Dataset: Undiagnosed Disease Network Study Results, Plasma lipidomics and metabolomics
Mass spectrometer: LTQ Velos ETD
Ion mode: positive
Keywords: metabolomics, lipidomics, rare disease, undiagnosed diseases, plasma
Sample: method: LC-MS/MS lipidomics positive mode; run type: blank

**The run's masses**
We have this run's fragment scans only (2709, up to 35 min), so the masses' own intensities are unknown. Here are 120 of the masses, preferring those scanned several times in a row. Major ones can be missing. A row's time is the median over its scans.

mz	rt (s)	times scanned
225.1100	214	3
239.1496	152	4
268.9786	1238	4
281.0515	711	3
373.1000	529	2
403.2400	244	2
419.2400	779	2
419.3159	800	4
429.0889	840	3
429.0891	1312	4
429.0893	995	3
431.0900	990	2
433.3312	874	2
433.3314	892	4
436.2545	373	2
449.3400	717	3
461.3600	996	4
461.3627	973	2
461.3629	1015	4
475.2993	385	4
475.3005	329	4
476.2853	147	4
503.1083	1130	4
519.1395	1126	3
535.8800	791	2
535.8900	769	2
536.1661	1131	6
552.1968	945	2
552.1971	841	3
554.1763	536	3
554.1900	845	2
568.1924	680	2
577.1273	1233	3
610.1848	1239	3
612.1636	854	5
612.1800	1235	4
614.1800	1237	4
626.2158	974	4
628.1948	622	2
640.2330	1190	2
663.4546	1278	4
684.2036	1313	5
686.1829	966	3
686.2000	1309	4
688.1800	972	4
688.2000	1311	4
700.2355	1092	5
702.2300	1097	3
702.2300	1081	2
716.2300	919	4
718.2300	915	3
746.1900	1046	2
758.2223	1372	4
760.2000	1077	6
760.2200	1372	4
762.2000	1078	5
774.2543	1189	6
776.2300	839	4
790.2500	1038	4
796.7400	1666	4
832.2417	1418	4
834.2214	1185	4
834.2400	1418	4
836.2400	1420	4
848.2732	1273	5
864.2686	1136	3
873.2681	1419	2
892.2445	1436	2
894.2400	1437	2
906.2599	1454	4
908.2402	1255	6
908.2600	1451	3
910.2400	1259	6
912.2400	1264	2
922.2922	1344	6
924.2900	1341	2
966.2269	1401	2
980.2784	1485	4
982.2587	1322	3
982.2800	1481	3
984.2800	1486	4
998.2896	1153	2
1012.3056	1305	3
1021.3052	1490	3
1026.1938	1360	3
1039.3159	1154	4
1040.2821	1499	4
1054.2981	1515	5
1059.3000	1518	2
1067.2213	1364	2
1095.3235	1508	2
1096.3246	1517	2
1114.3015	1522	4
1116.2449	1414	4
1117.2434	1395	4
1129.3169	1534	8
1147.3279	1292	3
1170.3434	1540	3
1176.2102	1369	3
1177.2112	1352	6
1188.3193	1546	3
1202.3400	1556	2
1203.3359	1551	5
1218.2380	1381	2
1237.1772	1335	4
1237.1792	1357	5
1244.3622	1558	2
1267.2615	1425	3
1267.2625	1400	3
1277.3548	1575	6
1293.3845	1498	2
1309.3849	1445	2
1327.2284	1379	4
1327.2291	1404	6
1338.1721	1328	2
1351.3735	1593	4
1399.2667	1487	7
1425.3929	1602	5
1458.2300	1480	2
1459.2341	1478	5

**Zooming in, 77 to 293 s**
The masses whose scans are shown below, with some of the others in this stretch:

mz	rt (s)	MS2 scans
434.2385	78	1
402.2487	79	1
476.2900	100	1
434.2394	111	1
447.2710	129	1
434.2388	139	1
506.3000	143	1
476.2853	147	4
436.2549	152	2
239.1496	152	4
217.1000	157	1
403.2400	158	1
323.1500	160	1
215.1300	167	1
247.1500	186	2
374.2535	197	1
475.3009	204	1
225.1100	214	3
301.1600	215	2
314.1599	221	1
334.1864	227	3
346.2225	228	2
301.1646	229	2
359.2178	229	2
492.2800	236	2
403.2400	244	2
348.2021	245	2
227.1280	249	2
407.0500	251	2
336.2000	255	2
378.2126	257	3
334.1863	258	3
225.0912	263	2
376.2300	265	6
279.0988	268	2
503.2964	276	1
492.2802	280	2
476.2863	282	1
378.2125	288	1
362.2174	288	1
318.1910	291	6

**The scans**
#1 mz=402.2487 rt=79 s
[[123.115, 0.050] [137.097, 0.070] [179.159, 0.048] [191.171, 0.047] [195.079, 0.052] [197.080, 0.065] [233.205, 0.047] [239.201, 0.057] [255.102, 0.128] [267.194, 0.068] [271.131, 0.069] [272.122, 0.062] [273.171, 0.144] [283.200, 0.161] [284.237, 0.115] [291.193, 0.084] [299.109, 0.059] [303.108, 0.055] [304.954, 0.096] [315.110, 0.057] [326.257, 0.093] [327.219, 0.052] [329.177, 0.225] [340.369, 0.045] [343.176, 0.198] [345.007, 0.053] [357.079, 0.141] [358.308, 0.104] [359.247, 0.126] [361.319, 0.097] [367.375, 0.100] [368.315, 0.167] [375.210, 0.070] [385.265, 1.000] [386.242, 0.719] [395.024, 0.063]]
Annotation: Mass differences fit C3H9N to 343.176. By mass alone: 137.097 C9H13O+. Formula: undetermined. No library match.

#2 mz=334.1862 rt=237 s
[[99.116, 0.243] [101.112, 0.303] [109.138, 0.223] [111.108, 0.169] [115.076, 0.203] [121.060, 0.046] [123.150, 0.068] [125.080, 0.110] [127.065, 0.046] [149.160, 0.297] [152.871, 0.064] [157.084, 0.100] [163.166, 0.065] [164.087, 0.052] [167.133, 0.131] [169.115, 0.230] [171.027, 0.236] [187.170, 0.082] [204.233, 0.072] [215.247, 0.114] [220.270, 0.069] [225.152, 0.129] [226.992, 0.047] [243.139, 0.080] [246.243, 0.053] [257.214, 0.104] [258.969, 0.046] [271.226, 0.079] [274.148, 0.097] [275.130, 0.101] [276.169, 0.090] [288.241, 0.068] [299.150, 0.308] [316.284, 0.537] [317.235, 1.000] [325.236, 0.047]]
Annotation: Ion formula probably C15H28NO7+. A better scan would help confirm this.

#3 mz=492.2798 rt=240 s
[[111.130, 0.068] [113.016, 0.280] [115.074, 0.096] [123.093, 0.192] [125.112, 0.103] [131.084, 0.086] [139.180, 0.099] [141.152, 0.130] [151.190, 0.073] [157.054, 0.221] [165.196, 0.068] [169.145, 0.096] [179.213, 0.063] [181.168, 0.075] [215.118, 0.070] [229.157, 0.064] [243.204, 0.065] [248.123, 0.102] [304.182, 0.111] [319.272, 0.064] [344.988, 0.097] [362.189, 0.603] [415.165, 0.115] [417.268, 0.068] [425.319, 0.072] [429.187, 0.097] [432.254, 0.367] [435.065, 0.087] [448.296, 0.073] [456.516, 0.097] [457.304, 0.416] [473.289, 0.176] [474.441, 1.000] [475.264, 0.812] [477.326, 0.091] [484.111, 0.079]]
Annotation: Ion formula probably C23H42NO10+. A better scan would help confirm this. Some main peaks are unassigned, so the spectrum may be mixed.

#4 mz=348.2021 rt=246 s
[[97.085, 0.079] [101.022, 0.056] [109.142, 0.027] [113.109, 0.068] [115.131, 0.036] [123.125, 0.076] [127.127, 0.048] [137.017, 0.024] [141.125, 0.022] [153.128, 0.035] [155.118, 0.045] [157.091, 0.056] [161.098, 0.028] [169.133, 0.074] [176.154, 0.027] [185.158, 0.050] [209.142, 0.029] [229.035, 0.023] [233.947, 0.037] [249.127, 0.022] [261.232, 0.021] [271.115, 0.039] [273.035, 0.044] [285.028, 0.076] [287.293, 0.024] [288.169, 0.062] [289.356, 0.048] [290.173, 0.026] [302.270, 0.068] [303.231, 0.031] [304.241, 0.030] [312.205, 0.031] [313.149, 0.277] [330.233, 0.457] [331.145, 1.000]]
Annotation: Ion formula probably C16H30NO7+. A better scan would help confirm this.

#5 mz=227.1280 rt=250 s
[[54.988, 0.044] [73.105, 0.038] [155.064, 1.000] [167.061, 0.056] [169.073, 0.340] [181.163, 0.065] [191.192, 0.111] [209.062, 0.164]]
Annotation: The ion is C12H19O4+. A better scan would help confirm this. Some main peaks are unassigned, so the spectrum may be mixed.

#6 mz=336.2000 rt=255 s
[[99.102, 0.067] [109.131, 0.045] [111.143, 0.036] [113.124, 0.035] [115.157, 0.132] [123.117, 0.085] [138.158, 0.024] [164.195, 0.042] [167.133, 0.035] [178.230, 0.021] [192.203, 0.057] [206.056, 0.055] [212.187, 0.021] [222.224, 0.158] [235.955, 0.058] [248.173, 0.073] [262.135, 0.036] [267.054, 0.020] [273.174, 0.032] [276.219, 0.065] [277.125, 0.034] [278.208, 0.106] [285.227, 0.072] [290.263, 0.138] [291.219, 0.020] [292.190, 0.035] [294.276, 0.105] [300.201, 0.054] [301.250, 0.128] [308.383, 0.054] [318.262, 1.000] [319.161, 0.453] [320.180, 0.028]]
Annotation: Ion formula probably C15H30NO7+. This ion alone may not settle the call.

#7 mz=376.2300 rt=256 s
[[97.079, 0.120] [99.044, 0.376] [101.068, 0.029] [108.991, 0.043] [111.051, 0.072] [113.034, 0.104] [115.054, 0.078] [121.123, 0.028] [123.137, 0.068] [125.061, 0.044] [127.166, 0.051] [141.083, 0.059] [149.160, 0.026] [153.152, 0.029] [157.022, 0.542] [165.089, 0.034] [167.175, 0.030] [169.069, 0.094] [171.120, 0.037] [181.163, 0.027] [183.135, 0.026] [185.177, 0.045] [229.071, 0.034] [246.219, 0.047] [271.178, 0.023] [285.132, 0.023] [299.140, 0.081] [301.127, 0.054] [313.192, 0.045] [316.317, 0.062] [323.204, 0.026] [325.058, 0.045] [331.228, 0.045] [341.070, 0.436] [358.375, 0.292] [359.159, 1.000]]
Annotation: By mass alone: 115.054 C9H7+, 113.034 C4H5N2O2+. Formula: undetermined. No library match.

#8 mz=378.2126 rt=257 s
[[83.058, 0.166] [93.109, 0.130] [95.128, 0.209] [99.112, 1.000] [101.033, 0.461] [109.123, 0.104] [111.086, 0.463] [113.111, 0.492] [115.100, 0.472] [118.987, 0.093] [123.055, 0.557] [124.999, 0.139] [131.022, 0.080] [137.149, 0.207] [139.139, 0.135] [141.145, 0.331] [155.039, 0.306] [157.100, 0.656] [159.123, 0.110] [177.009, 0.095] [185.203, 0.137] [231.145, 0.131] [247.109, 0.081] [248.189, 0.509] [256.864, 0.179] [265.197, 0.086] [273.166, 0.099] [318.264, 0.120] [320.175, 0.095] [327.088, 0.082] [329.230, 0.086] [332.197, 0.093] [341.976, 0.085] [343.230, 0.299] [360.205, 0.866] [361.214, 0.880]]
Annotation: Ion formula probably C17H32NO8+. A better scan would help confirm this.

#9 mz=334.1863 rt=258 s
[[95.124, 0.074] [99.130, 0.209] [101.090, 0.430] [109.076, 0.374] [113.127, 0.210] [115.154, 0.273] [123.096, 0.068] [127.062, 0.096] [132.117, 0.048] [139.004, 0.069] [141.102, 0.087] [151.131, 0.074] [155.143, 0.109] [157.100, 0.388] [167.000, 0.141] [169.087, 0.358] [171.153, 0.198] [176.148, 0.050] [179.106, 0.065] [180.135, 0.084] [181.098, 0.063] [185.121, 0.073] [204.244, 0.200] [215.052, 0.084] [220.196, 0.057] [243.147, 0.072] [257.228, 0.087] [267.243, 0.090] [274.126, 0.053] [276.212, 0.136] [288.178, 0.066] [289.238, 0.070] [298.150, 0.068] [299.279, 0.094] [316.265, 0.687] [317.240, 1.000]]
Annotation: Ion formula probably C15H28NO7+. A better scan would help confirm this. Some main peaks are unassigned, so the spectrum may be mixed.

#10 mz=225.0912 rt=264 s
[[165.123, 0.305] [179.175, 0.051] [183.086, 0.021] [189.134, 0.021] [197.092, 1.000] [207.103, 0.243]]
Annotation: The ion is C15H13O2+. A better scan would help confirm this. Some main peaks are unassigned, so the spectrum may be mixed.

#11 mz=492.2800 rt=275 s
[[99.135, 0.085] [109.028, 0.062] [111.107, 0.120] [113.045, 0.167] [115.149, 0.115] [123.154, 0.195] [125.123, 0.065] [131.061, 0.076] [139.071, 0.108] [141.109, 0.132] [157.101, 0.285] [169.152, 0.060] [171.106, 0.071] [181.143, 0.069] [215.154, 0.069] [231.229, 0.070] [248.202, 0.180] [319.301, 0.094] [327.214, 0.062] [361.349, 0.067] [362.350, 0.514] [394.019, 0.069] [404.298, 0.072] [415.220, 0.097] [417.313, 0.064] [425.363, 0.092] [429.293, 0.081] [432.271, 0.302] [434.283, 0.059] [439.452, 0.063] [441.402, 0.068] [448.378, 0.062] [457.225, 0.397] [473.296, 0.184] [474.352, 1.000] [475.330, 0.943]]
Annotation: The ion is C23H42NO10+. A better scan would help confirm this.

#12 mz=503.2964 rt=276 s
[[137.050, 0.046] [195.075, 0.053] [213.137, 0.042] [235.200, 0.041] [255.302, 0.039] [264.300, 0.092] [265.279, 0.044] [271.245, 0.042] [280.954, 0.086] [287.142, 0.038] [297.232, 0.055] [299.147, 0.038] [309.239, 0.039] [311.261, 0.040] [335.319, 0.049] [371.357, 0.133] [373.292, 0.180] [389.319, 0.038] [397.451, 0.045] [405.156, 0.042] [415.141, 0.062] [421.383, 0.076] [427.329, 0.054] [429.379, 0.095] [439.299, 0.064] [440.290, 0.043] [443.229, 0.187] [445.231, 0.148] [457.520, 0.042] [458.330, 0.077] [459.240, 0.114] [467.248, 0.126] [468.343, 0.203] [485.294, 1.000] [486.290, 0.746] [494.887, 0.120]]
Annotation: Ion formula probably C27H44NaO7+.

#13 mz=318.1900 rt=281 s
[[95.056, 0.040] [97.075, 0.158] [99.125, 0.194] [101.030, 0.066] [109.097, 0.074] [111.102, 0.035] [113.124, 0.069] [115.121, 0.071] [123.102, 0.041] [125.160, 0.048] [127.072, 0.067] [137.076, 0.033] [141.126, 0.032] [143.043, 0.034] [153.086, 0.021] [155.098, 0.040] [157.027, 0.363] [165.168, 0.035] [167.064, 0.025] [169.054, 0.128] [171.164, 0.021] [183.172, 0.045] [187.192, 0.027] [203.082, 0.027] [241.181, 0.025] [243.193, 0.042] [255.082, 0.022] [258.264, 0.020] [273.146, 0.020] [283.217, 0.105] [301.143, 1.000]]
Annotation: The ion is C15H28NO6+. A better scan would help confirm this. Some main peaks are unassigned, so the spectrum may be mixed.

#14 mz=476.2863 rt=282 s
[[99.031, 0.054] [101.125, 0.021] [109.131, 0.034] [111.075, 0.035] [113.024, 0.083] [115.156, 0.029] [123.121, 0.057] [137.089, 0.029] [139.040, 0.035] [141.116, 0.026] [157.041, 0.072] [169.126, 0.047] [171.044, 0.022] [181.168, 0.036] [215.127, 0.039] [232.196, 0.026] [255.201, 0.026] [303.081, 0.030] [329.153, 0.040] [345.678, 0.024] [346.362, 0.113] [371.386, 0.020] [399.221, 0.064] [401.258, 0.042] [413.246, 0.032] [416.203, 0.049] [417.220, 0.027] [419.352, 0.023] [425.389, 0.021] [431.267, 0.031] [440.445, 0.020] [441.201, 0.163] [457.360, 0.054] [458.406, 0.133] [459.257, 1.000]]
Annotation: Ion formula probably C23H42NO9+. A better scan would help confirm this. Confidence 0.73.
Peaks: 459.257: C23H39O9+ (NH3 lost); 113.024: C5H5O3+

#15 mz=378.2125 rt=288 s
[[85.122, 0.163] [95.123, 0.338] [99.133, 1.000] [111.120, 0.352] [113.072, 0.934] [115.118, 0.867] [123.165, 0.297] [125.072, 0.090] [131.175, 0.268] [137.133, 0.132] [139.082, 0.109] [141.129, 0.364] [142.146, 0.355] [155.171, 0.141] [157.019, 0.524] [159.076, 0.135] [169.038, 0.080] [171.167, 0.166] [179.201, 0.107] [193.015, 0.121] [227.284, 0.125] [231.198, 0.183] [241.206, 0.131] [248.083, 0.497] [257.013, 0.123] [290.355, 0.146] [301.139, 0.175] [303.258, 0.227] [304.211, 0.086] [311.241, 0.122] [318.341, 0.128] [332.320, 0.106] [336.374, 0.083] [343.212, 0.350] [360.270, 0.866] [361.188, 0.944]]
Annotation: Ion formula probably C17H32NO8+. A better scan would help confirm this. Some main peaks are unassigned, so the spectrum may be mixed.

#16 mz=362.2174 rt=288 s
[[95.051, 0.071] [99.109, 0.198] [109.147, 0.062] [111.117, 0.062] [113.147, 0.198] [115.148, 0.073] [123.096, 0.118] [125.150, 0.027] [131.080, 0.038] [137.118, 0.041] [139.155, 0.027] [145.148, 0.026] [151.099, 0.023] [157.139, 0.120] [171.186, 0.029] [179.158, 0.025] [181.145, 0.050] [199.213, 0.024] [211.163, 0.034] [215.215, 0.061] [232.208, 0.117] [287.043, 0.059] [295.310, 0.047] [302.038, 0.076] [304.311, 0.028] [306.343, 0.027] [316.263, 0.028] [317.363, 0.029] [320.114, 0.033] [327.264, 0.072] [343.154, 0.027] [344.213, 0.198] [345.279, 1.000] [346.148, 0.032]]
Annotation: The ion is C17H32NO7+. A better scan would help confirm this. Some main peaks are unassigned, so the spectrum may be mixed.

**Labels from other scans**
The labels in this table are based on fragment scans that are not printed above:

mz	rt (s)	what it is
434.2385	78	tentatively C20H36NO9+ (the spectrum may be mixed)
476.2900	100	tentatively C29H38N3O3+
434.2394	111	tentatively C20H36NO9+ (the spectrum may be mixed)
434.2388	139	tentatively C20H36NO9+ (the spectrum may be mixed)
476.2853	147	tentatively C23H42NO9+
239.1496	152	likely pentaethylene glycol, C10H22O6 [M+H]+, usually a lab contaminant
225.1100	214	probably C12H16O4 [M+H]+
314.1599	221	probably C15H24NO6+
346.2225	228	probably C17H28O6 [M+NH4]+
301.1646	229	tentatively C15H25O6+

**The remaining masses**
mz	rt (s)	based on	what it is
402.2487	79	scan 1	unlabelled
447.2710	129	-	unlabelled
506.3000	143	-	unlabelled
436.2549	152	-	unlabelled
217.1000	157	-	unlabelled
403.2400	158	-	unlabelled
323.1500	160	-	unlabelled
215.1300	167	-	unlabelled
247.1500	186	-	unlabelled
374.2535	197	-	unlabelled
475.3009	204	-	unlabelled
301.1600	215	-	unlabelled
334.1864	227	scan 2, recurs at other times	tentatively C15H28NO7+ (perhaps background, or a peak's tail)
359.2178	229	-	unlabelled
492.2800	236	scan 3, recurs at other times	tentatively C23H42NO10+ (the spectrum may be mixed) (perhaps background, or a peak's tail)
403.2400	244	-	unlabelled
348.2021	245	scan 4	tentatively C16H30NO7+
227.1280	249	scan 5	probably C12H19O4+ (the spectrum may be mixed)
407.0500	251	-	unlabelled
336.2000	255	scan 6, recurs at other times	tentatively C15H30NO7+ (perhaps background, or a peak's tail)
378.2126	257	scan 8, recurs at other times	tentatively C17H32NO8+ (perhaps background, or a peak's tail)
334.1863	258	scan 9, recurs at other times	tentatively C15H28NO7+ (the spectrum may be mixed) (perhaps background, or a peak's tail)
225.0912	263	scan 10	probably C15H13O2+ (the spectrum may be mixed)
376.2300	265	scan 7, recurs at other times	unlabelled (perhaps background, or a peak's tail)
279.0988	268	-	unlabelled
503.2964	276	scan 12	tentatively C27H44NaO7+
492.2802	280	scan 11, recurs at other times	probably C23H42NO10+ (perhaps background, or a peak's tail)
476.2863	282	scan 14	tentatively C23H42NO9+
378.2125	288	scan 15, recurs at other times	tentatively C17H32NO8+ (the spectrum may be mixed) (perhaps background, or a peak's tail)
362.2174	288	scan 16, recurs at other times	probably C17H32NO7+ (the spectrum may be mixed) (perhaps background, or a peak's tail)
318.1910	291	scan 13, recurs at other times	probably C15H28NO6+ (the spectrum may be mixed) (perhaps background, or a peak's tail)